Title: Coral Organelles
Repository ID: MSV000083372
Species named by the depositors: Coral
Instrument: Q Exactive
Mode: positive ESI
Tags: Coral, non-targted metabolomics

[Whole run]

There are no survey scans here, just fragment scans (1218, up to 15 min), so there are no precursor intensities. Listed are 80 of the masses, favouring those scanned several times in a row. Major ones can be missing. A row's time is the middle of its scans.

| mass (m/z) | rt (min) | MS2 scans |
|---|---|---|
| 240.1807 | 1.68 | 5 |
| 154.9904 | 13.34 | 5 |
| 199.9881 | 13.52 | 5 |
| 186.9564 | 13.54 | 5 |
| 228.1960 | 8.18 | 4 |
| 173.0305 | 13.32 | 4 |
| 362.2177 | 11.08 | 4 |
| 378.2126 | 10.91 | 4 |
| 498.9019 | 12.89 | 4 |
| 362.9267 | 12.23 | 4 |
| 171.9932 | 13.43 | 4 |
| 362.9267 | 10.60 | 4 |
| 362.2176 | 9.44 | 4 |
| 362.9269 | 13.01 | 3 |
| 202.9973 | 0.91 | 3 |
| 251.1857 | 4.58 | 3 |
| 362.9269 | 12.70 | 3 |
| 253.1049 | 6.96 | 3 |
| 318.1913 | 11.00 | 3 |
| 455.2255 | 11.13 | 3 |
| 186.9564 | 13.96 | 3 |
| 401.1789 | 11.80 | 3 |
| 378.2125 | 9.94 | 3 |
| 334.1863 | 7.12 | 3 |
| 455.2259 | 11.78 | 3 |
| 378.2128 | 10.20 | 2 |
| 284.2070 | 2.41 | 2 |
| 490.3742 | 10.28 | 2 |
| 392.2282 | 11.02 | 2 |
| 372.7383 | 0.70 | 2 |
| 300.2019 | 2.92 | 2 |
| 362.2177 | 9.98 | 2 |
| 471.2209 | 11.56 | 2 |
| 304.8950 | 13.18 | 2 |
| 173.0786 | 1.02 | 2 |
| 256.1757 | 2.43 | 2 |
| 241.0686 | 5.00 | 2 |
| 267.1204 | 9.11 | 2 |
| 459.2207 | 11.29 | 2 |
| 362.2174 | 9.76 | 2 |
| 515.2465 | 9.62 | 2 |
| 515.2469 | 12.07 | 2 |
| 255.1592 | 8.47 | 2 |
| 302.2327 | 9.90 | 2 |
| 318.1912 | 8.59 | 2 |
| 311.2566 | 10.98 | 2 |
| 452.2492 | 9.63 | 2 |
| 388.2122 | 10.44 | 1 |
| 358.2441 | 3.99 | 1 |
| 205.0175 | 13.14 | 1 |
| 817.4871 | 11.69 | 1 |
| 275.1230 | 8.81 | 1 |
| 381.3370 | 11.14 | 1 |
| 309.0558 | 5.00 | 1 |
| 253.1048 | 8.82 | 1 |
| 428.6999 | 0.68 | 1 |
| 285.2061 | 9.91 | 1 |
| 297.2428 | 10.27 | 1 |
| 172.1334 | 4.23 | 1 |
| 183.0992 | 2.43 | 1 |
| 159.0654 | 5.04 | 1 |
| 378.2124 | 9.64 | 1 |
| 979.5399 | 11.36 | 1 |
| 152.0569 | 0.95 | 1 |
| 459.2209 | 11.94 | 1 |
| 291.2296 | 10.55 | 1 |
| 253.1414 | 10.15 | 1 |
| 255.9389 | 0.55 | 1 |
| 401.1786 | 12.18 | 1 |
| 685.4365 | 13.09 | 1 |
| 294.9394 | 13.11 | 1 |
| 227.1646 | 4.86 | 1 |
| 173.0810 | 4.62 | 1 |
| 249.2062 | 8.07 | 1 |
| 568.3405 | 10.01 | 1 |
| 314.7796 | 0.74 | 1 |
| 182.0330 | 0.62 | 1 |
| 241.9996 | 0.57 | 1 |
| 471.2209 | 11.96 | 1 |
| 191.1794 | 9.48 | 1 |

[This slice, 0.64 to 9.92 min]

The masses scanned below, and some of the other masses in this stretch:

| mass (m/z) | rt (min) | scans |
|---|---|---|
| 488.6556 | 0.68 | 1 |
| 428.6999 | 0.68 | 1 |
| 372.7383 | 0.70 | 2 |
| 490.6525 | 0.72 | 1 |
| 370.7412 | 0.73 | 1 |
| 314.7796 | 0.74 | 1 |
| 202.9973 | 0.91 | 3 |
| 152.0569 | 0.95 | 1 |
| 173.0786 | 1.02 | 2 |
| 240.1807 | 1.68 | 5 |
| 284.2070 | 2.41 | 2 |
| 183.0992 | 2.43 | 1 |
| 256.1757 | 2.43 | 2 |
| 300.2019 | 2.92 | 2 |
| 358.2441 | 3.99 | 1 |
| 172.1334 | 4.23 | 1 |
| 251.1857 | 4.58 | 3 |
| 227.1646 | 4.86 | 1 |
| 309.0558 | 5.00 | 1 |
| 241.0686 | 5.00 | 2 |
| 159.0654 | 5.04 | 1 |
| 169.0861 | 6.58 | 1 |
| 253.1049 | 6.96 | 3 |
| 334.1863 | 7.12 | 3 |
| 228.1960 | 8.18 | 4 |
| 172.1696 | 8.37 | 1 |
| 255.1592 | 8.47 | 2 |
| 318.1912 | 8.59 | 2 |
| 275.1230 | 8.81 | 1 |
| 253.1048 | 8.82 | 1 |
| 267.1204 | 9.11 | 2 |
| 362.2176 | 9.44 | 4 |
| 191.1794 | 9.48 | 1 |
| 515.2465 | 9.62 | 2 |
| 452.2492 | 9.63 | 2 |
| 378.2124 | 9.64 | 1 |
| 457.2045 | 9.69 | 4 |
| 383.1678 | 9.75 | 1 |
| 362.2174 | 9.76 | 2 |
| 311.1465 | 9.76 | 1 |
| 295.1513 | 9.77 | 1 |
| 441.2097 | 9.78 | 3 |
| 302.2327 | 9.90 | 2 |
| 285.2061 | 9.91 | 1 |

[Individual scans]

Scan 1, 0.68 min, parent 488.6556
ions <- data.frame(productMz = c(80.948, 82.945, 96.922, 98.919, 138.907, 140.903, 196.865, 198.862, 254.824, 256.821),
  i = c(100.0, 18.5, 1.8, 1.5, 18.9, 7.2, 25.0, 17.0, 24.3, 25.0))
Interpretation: Likely inorganic or metal-containing ion. (p = 0.80)

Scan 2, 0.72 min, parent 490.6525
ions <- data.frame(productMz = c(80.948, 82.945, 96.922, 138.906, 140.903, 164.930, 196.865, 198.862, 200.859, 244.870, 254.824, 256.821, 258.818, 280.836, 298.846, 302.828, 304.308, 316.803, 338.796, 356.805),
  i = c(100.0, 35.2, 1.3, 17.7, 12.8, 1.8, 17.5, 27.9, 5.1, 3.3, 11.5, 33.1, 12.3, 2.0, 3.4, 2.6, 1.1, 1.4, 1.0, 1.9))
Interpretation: Likely inorganic or metal-containing ion. (p = 0.80)

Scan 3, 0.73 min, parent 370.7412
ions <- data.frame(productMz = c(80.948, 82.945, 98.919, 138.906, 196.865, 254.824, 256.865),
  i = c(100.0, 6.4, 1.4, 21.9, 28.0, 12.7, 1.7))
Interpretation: Likely inorganic or metal-containing ion. (p = 0.80)

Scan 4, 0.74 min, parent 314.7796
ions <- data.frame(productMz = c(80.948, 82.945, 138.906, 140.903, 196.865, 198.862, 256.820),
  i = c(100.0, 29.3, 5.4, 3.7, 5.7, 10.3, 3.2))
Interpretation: Likely inorganic or metal-containing ion. (p = 0.80)

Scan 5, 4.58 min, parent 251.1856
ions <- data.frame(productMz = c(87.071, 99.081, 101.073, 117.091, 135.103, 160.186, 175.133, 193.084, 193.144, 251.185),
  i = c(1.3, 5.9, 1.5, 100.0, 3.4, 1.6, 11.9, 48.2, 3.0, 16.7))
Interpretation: C12H27O5+; most likely C12H26O5 as [M+H]+. No structure assigned. (p = 0.99). Class: Organooxygen compounds.
Peak assignments: m/z 99.081 C6H11O+ | m/z 117.091 C6H13O2+ | m/z 175.133 C9H19O3+ loss of C3H8O2 | m/z 251.185 C12H27O5+ (precursor)
Ranked candidates for C12H26O5 [M+H]+: Tetrapropylene glycol, CC(O)COC(C)COC(C)COC(C)CO, p=0.45 | CC(O)COC(C)COCC(C)OCC(C)O, p=0.08 | CC(O)COCC(C)OC(C)COCC(C)O, p=0.07 | 1-[2-[2-(2-hydroxypropoxy)propoxy]propoxy]propan-2-ol, CC(O)COCC(C)OCC(C)OCC(C)O, p=0.05 | CC(CO)OC(C)COCC(C)OC(C)CO (in silico), p=0.03 | other, p=0.32

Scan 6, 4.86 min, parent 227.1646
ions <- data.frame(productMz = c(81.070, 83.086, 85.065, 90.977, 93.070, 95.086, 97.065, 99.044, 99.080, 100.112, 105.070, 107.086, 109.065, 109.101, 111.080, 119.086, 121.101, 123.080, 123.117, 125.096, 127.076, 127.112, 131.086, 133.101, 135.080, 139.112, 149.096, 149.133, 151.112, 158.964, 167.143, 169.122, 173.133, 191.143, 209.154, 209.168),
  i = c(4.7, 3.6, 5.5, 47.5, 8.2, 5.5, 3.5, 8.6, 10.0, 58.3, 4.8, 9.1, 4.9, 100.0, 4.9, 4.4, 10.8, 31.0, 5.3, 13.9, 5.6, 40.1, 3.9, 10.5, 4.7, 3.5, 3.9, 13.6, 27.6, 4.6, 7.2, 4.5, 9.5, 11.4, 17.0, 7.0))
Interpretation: C13H23O3+; most likely C13H22O3 as [M+H]+. No structure assigned. (p = 0.95).
Peak assignments: m/z 81.070 C6H9+ | m/z 85.065 C5H9O+ | m/z 93.070 C7H9+ | m/z 95.086 C7H11+ | m/z 99.044 C5H7O2+ | m/z 99.080 C6H11O+ | m/z 105.070 C8H9+ | m/z 107.086 C8H11+ | m/z 109.065 C7H9O+ | m/z 109.101 C8H13+ | m/z 111.080 C7H11O+ | m/z 119.086 C9H11+ | m/z 121.101 C9H13+ | m/z 123.117 C9H15+ | m/z 125.096 C8H13O+ | m/z 127.076 C7H11O2+ | m/z 127.112 C8H15O+ | m/z 133.101 C10H13+ | m/z 149.133 C11H17+ loss of C2H6O3 | m/z 151.112 C10H15O+ loss of C3H8O2 | m/z 167.143 C11H19O+ loss of C2H4O2 | m/z 169.122 C10H17O2+ loss of C3H6O | m/z 173.133 C13H17+ loss of 3 H2O | m/z 191.143 C13H19O+ loss of 2 H2O | m/z 209.154 C13H21O2+ loss of H2O

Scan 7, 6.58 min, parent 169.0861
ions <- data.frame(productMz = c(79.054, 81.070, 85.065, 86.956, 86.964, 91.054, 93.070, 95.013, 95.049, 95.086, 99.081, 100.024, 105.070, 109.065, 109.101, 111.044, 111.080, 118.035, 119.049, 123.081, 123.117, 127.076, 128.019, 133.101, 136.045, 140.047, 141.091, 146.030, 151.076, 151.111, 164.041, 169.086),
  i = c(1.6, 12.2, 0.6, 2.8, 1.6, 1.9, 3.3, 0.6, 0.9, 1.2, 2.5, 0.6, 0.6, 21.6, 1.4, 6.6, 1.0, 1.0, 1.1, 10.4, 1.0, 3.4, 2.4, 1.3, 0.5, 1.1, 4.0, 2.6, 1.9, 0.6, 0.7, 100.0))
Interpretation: C9H13O3+; most likely C9H12O3 as [M+H]+. No structure assigned. (p = 0.80).
Peak assignments: m/z 79.054 C6H7+ loss of C3H6O3 | m/z 81.070 C6H9+ loss of C3H4O3 | m/z 91.054 C7H7+ loss of C2H6O3 | m/z 93.070 C7H9+ loss of C2H4O3 | m/z 95.049 C6H7O+ loss of C3H6O2 | m/z 95.086 C7H11+ loss of C2H2O3 | m/z 99.081 C6H11O+ loss of C3H2O2 | m/z 109.065 C7H9O+ loss of C2H4O2 | m/z 111.044 C6H7O2+ loss of C3H6O | m/z 111.080 C7H11O+ loss of C2H2O2 | m/z 119.049 C8H7O+ | m/z 127.076 C7H11O2+ loss of C2H2O | m/z 141.091 C8H13O2+ loss of CO | m/z 151.076 C9H11O2+ loss of H2O | m/z 169.086 C9H13O3+ (precursor)
Ranked candidates for C9H12O3 [M+H]+: 3-methyl-2-(3-oxobutyl)-2H-furan-5-one, CC(=O)CCC1OC(=O)C=C1C, p=0.21 | 3,5-dimethyl-5-(2-oxopropyl)furan-2-one, CC(=O)CC1(C)C=C(C)C(=O)O1, p=0.14 | CC(=O)CCC1=C(C)COC1=O (in silico), p=0.05 | other, p=0.60

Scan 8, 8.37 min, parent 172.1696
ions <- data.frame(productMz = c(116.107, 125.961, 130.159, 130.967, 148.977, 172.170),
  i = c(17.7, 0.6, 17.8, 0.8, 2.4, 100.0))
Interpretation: C10H22NO+; most likely C10H21NO as [M+H]+. No structure assigned. (p = 0.98). Class: Carboxylic acids and derivatives.
Peak assignments: m/z 116.107 C6H14NO+ loss of C4H8 | m/z 130.159 C8H20N+ loss of C2H2O | m/z 172.170 C10H22NO+ (precursor)
Ranked candidates for C10H21NO [M+H]+: N,N-Dibutylacetamide, CCCCN(CCCC)C(C)=O, p=0.17 | other, p=0.83

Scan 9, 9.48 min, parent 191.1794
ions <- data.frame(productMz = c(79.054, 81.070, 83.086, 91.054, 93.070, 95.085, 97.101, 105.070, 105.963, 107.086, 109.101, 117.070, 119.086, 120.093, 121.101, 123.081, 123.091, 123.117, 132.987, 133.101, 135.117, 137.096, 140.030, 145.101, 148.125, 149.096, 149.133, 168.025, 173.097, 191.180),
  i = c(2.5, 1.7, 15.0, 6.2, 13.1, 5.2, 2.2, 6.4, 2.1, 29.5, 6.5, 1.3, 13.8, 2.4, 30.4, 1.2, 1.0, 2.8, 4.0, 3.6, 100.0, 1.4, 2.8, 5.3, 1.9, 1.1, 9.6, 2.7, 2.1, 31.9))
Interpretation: The ion is C14H23+. (p = 1.00).
Peak assignments: m/z 83.086 C6H11+ | m/z 91.054 C7H7+ | m/z 93.070 C7H9+ loss of C7H14 | m/z 95.085 C7H11+ loss of C7H12 | m/z 105.070 C8H9+ loss of C6H14 | m/z 107.086 C8H11+ loss of C6H12 | m/z 109.101 C8H13+ loss of C6H10 | m/z 119.086 C9H11+ loss of C5H12 | m/z 121.101 C9H13+ loss of C5H10 | m/z 135.117 C10H15+ loss of C4H8 | m/z 149.133 C11H17+ loss of C3H6 | m/z 191.180 C14H23+ (precursor)

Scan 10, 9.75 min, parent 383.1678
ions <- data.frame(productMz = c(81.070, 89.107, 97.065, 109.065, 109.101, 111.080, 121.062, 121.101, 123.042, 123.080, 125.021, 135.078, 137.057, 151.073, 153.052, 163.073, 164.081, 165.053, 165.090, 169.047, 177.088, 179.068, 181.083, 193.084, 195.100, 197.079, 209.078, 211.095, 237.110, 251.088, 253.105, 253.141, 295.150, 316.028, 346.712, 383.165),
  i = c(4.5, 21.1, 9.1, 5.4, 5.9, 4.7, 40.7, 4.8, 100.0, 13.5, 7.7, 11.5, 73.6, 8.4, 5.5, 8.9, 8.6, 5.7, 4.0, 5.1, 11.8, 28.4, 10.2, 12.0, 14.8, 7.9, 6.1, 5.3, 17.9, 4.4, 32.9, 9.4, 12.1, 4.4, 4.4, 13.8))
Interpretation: C17H28NaO8+; most likely C17H28O8 as [M+Na]+. No structure assigned. (p = 0.82).
Peak assignments: m/z 81.070 C6H9+ | m/z 97.065 C6H9O+ | m/z 109.065 C7H9O+ | m/z 109.101 C8H13+ | m/z 111.080 C7H11O+ | m/z 121.062 C6H10NaO+ | m/z 121.101 C9H13+ | m/z 125.021 C4H6NaO3+ | m/z 135.078 C7H12NaO+ | m/z 137.057 C6H10NaO2+ | m/z 151.073 C7H12NaO2+ | m/z 153.052 C6H10NaO3+ | m/z 163.073 C8H12NaO2+ | m/z 165.053 C7H10NaO3+ | m/z 165.090 C10H13O2+ | m/z 169.047 C6H10NaO4+ | m/z 177.088 C9H14NaO2+ | m/z 179.068 C8H12NaO3+ | m/z 181.083 C8H14NaO3+ | m/z 193.084 C9H14NaO3+ | m/z 195.100 C9H16NaO3+ | m/z 197.079 C8H14NaO4+ | m/z 209.078 C9H14NaO4+ | m/z 237.110 C11H18NaO4+ | m/z 253.105 C11H18NaO5+ | m/z 253.141 C12H22NaO4+ | m/z 383.165 C17H28NaO8+ (precursor)

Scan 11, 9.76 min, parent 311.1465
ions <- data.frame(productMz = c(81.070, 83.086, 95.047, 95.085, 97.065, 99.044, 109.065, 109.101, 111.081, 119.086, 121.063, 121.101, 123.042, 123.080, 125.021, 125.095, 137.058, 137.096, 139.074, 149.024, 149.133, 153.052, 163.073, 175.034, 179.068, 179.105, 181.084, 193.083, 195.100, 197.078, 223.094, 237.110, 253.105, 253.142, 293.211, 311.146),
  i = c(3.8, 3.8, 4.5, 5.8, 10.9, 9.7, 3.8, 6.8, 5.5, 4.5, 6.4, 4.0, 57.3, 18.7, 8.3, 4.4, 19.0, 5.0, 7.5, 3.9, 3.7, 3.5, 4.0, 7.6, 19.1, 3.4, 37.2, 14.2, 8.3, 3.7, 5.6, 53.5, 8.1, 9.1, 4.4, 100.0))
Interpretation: C14H24NaO6+; most likely C14H24O6 as [M+Na]+. No structure assigned. (p = 0.85).
Peak assignments: m/z 81.070 C6H9+ | m/z 83.086 C6H11+ | m/z 95.047 C4H8NaO+ | m/z 95.085 C7H11+ | m/z 97.065 C6H9O+ | m/z 99.044 C5H7O2+ | m/z 109.065 C7H9O+ | m/z 109.101 C8H13+ | m/z 111.081 C7H11O+ | m/z 119.086 C9H11+ | m/z 121.063 C6H10NaO+ | m/z 121.101 C9H13+ | m/z 125.021 C4H6NaO3+ | m/z 125.095 C8H13O+ | m/z 137.058 C6H10NaO2+ | m/z 137.096 C9H13O+ | m/z 149.024 C8H5O3+ | m/z 149.133 C11H17+ | m/z 153.052 C6H10NaO3+ | m/z 163.073 C8H12NaO2+ | m/z 179.068 C8H12NaO3+ | m/z 181.084 C8H14NaO3+ | m/z 193.083 C9H14NaO3+ | m/z 195.100 C9H16NaO3+ | m/z 197.078 C8H14NaO4+ | m/z 223.094 C10H16NaO4+ loss of C4H8O2 | m/z 237.110 C11H18NaO4+ loss of C3H6O2 | m/z 253.105 C11H18NaO5+ loss of C3H6O | m/z 253.142 C12H22NaO4+ loss of C2H2O2 | m/z 311.146 C14H24NaO6+ (precursor)

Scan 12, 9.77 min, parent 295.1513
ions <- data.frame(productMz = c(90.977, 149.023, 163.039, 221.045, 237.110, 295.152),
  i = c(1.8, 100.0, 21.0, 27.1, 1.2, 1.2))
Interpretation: Tentative composition C14H24NaO5+. A better scan would help confirm this.

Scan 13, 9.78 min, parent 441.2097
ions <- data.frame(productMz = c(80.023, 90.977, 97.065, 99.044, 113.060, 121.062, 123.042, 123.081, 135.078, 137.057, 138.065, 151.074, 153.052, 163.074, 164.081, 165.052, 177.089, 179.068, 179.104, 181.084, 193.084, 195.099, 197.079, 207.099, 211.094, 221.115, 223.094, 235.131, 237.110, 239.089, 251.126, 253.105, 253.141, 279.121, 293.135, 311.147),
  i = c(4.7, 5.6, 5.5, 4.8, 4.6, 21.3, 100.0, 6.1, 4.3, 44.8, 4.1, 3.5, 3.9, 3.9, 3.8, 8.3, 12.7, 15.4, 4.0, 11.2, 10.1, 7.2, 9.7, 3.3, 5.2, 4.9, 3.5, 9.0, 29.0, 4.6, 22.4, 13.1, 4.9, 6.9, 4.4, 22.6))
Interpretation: C20H34NaO9+; most likely C20H34O9 as [M+Na]+. No structure assigned. (p = 0.86).
Peak assignments: m/z 97.065 C6H9O+ | m/z 99.044 C5H7O2+ | m/z 113.060 C6H9O2+ | m/z 121.062 C6H10NaO+ | m/z 135.078 C7H12NaO+ | m/z 137.057 C6H10NaO2+ | m/z 165.052 C7H10NaO3+ | m/z 177.089 C9H14NaO2+ | m/z 179.068 C8H12NaO3+ | m/z 181.084 C8H14NaO3+ | m/z 193.084 C9H14NaO3+ | m/z 195.099 C9H16NaO3+ | m/z 197.079 C8H14NaO4+ | m/z 211.094 C9H16NaO4+ | m/z 221.115 C11H18NaO3+ | m/z 235.131 C12H20NaO3+ | m/z 237.110 C11H18NaO4+ | m/z 239.089 C10H16NaO5+ | m/z 251.126 C12H20NaO4+ | m/z 253.105 C11H18NaO5+ | m/z 253.141 C12H22NaO4+ | m/z 279.121 C13H20NaO5+ | m/z 293.135 C14H22NaO5+ | m/z 311.147 C14H24NaO6+

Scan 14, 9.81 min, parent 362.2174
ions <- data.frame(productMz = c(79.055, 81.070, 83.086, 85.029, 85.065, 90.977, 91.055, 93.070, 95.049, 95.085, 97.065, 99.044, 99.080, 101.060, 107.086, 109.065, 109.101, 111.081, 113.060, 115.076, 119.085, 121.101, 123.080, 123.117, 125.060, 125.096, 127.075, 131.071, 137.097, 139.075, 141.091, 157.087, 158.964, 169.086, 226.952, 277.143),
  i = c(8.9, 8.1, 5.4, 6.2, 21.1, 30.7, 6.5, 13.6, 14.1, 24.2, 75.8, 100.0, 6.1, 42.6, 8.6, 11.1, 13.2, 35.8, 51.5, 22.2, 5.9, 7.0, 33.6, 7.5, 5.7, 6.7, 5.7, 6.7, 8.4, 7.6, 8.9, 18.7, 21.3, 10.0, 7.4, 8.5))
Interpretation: C17H32NO7+; most likely C17H28O7 as [M+NH4]+. No structure assigned. (p = 0.76).
Peak assignments: m/z 79.055 C6H7+ | m/z 81.070 C6H9+ | m/z 83.086 C6H11+ | m/z 85.029 C4H5O2+ | m/z 85.065 C5H9O+ | m/z 91.055 C7H7+ | m/z 93.070 C7H9+ | m/z 95.049 C6H7O+ | m/z 95.085 C7H11+ | m/z 97.065 C6H9O+ | m/z 99.044 C5H7O2+ | m/z 99.080 C6H11O+ | m/z 101.060 C5H9O2+ | m/z 107.086 C8H11+ | m/z 109.065 C7H9O+ | m/z 109.101 C8H13+ | m/z 111.081 C7H11O+ | m/z 113.060 C6H9O2+ | m/z 115.076 C6H11O2+ | m/z 119.085 C9H11+ | m/z 121.101 C9H13+ | m/z 123.117 C9H15+ | m/z 125.060 C7H9O2+ | m/z 125.096 C8H13O+ | m/z 127.075 C7H11O2+ | m/z 131.071 C6H11O3+ | m/z 137.097 C9H13O+ | m/z 139.075 C8H11O2+ | m/z 141.091 C8H13O2+ | m/z 157.087 C8H13O3+ | m/z 169.086 C9H13O3+ | m/z 277.143 C16H21O4+

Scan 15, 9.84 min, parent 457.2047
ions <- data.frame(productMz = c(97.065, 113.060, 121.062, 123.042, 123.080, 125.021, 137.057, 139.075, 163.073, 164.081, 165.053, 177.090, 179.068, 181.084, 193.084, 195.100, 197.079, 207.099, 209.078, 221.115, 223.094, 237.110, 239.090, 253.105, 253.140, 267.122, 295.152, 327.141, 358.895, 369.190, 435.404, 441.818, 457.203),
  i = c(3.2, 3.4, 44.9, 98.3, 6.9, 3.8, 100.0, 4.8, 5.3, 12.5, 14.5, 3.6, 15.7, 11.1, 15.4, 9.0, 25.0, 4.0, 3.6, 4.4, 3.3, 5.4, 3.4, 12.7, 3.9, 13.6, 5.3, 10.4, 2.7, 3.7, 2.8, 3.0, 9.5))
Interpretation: C20H34NaO10+; most likely C20H34O10 as [M+Na]+. No structure assigned. (p = 0.85).
Peak assignments: m/z 121.062 C6H10NaO+ | m/z 137.057 C6H10NaO2+ | m/z 139.075 C8H11O2+ | m/z 163.073 C8H12NaO2+ | m/z 165.053 C7H10NaO3+ | m/z 179.068 C8H12NaO3+ | m/z 181.084 C8H14NaO3+ | m/z 193.084 C9H14NaO3+ | m/z 195.100 C9H16NaO3+ | m/z 197.079 C8H14NaO4+ | m/z 207.099 C10H16NaO3+ | m/z 221.115 C11H18NaO3+ | m/z 237.110 C11H18NaO4+ | m/z 253.105 C11H18NaO5+ | m/z 267.122 C12H20NaO5+ | m/z 295.152 C14H24NaO5+ | m/z 327.141 C14H24NaO7+ | m/z 457.203 C20H34NaO10+ (precursor)

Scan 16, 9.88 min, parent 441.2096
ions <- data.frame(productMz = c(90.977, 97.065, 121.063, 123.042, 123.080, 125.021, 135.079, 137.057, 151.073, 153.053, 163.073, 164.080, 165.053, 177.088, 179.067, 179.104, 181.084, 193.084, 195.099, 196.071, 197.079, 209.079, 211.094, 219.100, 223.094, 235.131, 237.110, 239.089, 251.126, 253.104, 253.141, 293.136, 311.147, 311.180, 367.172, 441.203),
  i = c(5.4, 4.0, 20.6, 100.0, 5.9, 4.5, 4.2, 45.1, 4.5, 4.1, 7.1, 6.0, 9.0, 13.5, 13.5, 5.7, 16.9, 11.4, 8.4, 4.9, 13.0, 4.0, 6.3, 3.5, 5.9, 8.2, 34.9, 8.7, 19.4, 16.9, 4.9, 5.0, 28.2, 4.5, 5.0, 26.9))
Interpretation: C20H34NaO9+; most likely C20H34O9 as [M+Na]+. No structure assigned. (p = 0.87).
Peak assignments: m/z 121.063 C6H10NaO+ | m/z 125.021 C4H6NaO3+ | m/z 135.079 C7H12NaO+ | m/z 137.057 C6H10NaO2+ | m/z 151.073 C7H12NaO2+ | m/z 153.053 C6H10NaO3+ | m/z 163.073 C8H12NaO2+ | m/z 165.053 C7H10NaO3+ | m/z 177.088 C9H14NaO2+ | m/z 179.067 C8H12NaO3+ | m/z 179.104 C9H16NaO2+ | m/z 181.084 C8H14NaO3+ | m/z 193.084 C9H14NaO3+ | m/z 195.099 C9H16NaO3+ | m/z 197.079 C8H14NaO4+ | m/z 211.094 C9H16NaO4+ | m/z 223.094 C10H16NaO4+ | m/z 235.131 C12H20NaO3+ | m/z 237.110 C11H18NaO4+ | m/z 239.089 C10H16NaO5+ | m/z 251.126 C12H20NaO4+ | m/z 253.104 C11H18NaO5+ | m/z 253.141 C12H22NaO4+ | m/z 293.136 C14H22NaO5+ | m/z 311.147 C14H24NaO6+ | m/z 367.172 C17H28NaO7+ loss of C3H6O2

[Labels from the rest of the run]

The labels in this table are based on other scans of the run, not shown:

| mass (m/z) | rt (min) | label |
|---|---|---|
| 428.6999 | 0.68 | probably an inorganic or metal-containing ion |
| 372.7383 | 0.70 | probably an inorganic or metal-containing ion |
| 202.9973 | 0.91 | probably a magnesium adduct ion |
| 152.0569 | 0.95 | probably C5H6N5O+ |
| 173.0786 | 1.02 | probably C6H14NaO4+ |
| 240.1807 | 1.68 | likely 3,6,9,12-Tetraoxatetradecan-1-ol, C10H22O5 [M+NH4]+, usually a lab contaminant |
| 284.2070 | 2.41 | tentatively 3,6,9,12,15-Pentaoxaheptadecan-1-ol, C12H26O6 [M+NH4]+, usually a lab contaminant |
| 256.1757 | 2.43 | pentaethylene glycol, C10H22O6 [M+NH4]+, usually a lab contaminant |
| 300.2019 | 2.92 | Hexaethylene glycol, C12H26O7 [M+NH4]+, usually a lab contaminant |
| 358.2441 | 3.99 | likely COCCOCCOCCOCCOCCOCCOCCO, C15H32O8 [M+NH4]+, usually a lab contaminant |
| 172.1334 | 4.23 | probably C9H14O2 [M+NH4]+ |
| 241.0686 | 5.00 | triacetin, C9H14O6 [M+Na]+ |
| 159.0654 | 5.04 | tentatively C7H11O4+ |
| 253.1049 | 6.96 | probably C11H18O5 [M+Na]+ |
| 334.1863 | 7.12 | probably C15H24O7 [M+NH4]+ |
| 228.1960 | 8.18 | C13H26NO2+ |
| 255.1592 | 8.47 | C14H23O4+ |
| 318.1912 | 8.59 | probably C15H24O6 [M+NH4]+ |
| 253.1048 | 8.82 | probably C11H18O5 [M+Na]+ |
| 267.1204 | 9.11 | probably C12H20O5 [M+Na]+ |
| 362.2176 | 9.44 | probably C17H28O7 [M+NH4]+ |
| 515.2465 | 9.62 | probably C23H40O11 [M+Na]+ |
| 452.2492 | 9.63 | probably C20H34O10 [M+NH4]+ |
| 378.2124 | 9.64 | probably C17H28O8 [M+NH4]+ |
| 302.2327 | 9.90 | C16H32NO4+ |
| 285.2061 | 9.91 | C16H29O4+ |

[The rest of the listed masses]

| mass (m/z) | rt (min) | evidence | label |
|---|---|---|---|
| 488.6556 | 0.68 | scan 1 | probably an inorganic or metal-containing ion |
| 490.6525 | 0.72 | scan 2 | probably an inorganic or metal-containing ion |
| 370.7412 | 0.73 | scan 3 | probably an inorganic or metal-containing ion |
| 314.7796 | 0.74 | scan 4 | probably an inorganic or metal-containing ion |
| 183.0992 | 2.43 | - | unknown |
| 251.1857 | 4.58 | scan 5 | probably C12H26O5 [M+H]+ |
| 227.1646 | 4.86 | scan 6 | probably C13H22O3 [M+H]+ |
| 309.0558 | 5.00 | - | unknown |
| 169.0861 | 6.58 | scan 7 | probably C9H12O3 [M+H]+ |
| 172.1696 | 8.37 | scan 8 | probably C10H21NO [M+H]+ |
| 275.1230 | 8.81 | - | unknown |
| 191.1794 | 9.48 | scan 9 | C14H23+ |
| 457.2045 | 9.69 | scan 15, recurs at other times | probably C20H34O10 [M+Na]+ (perhaps background, or a peak's tail) |
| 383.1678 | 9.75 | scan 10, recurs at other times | probably C17H28O8 [M+Na]+ (perhaps background, or a peak's tail) |
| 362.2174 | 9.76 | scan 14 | probably C17H28O7 [M+NH4]+ |
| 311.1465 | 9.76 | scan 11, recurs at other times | probably C14H24O6 [M+Na]+ (perhaps background, or a peak's tail) |
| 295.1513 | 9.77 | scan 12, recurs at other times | tentatively C14H24NaO5+ (perhaps background, or a peak's tail) |
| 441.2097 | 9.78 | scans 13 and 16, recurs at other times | probably C20H34O9 [M+Na]+ (perhaps background, or a peak's tail) |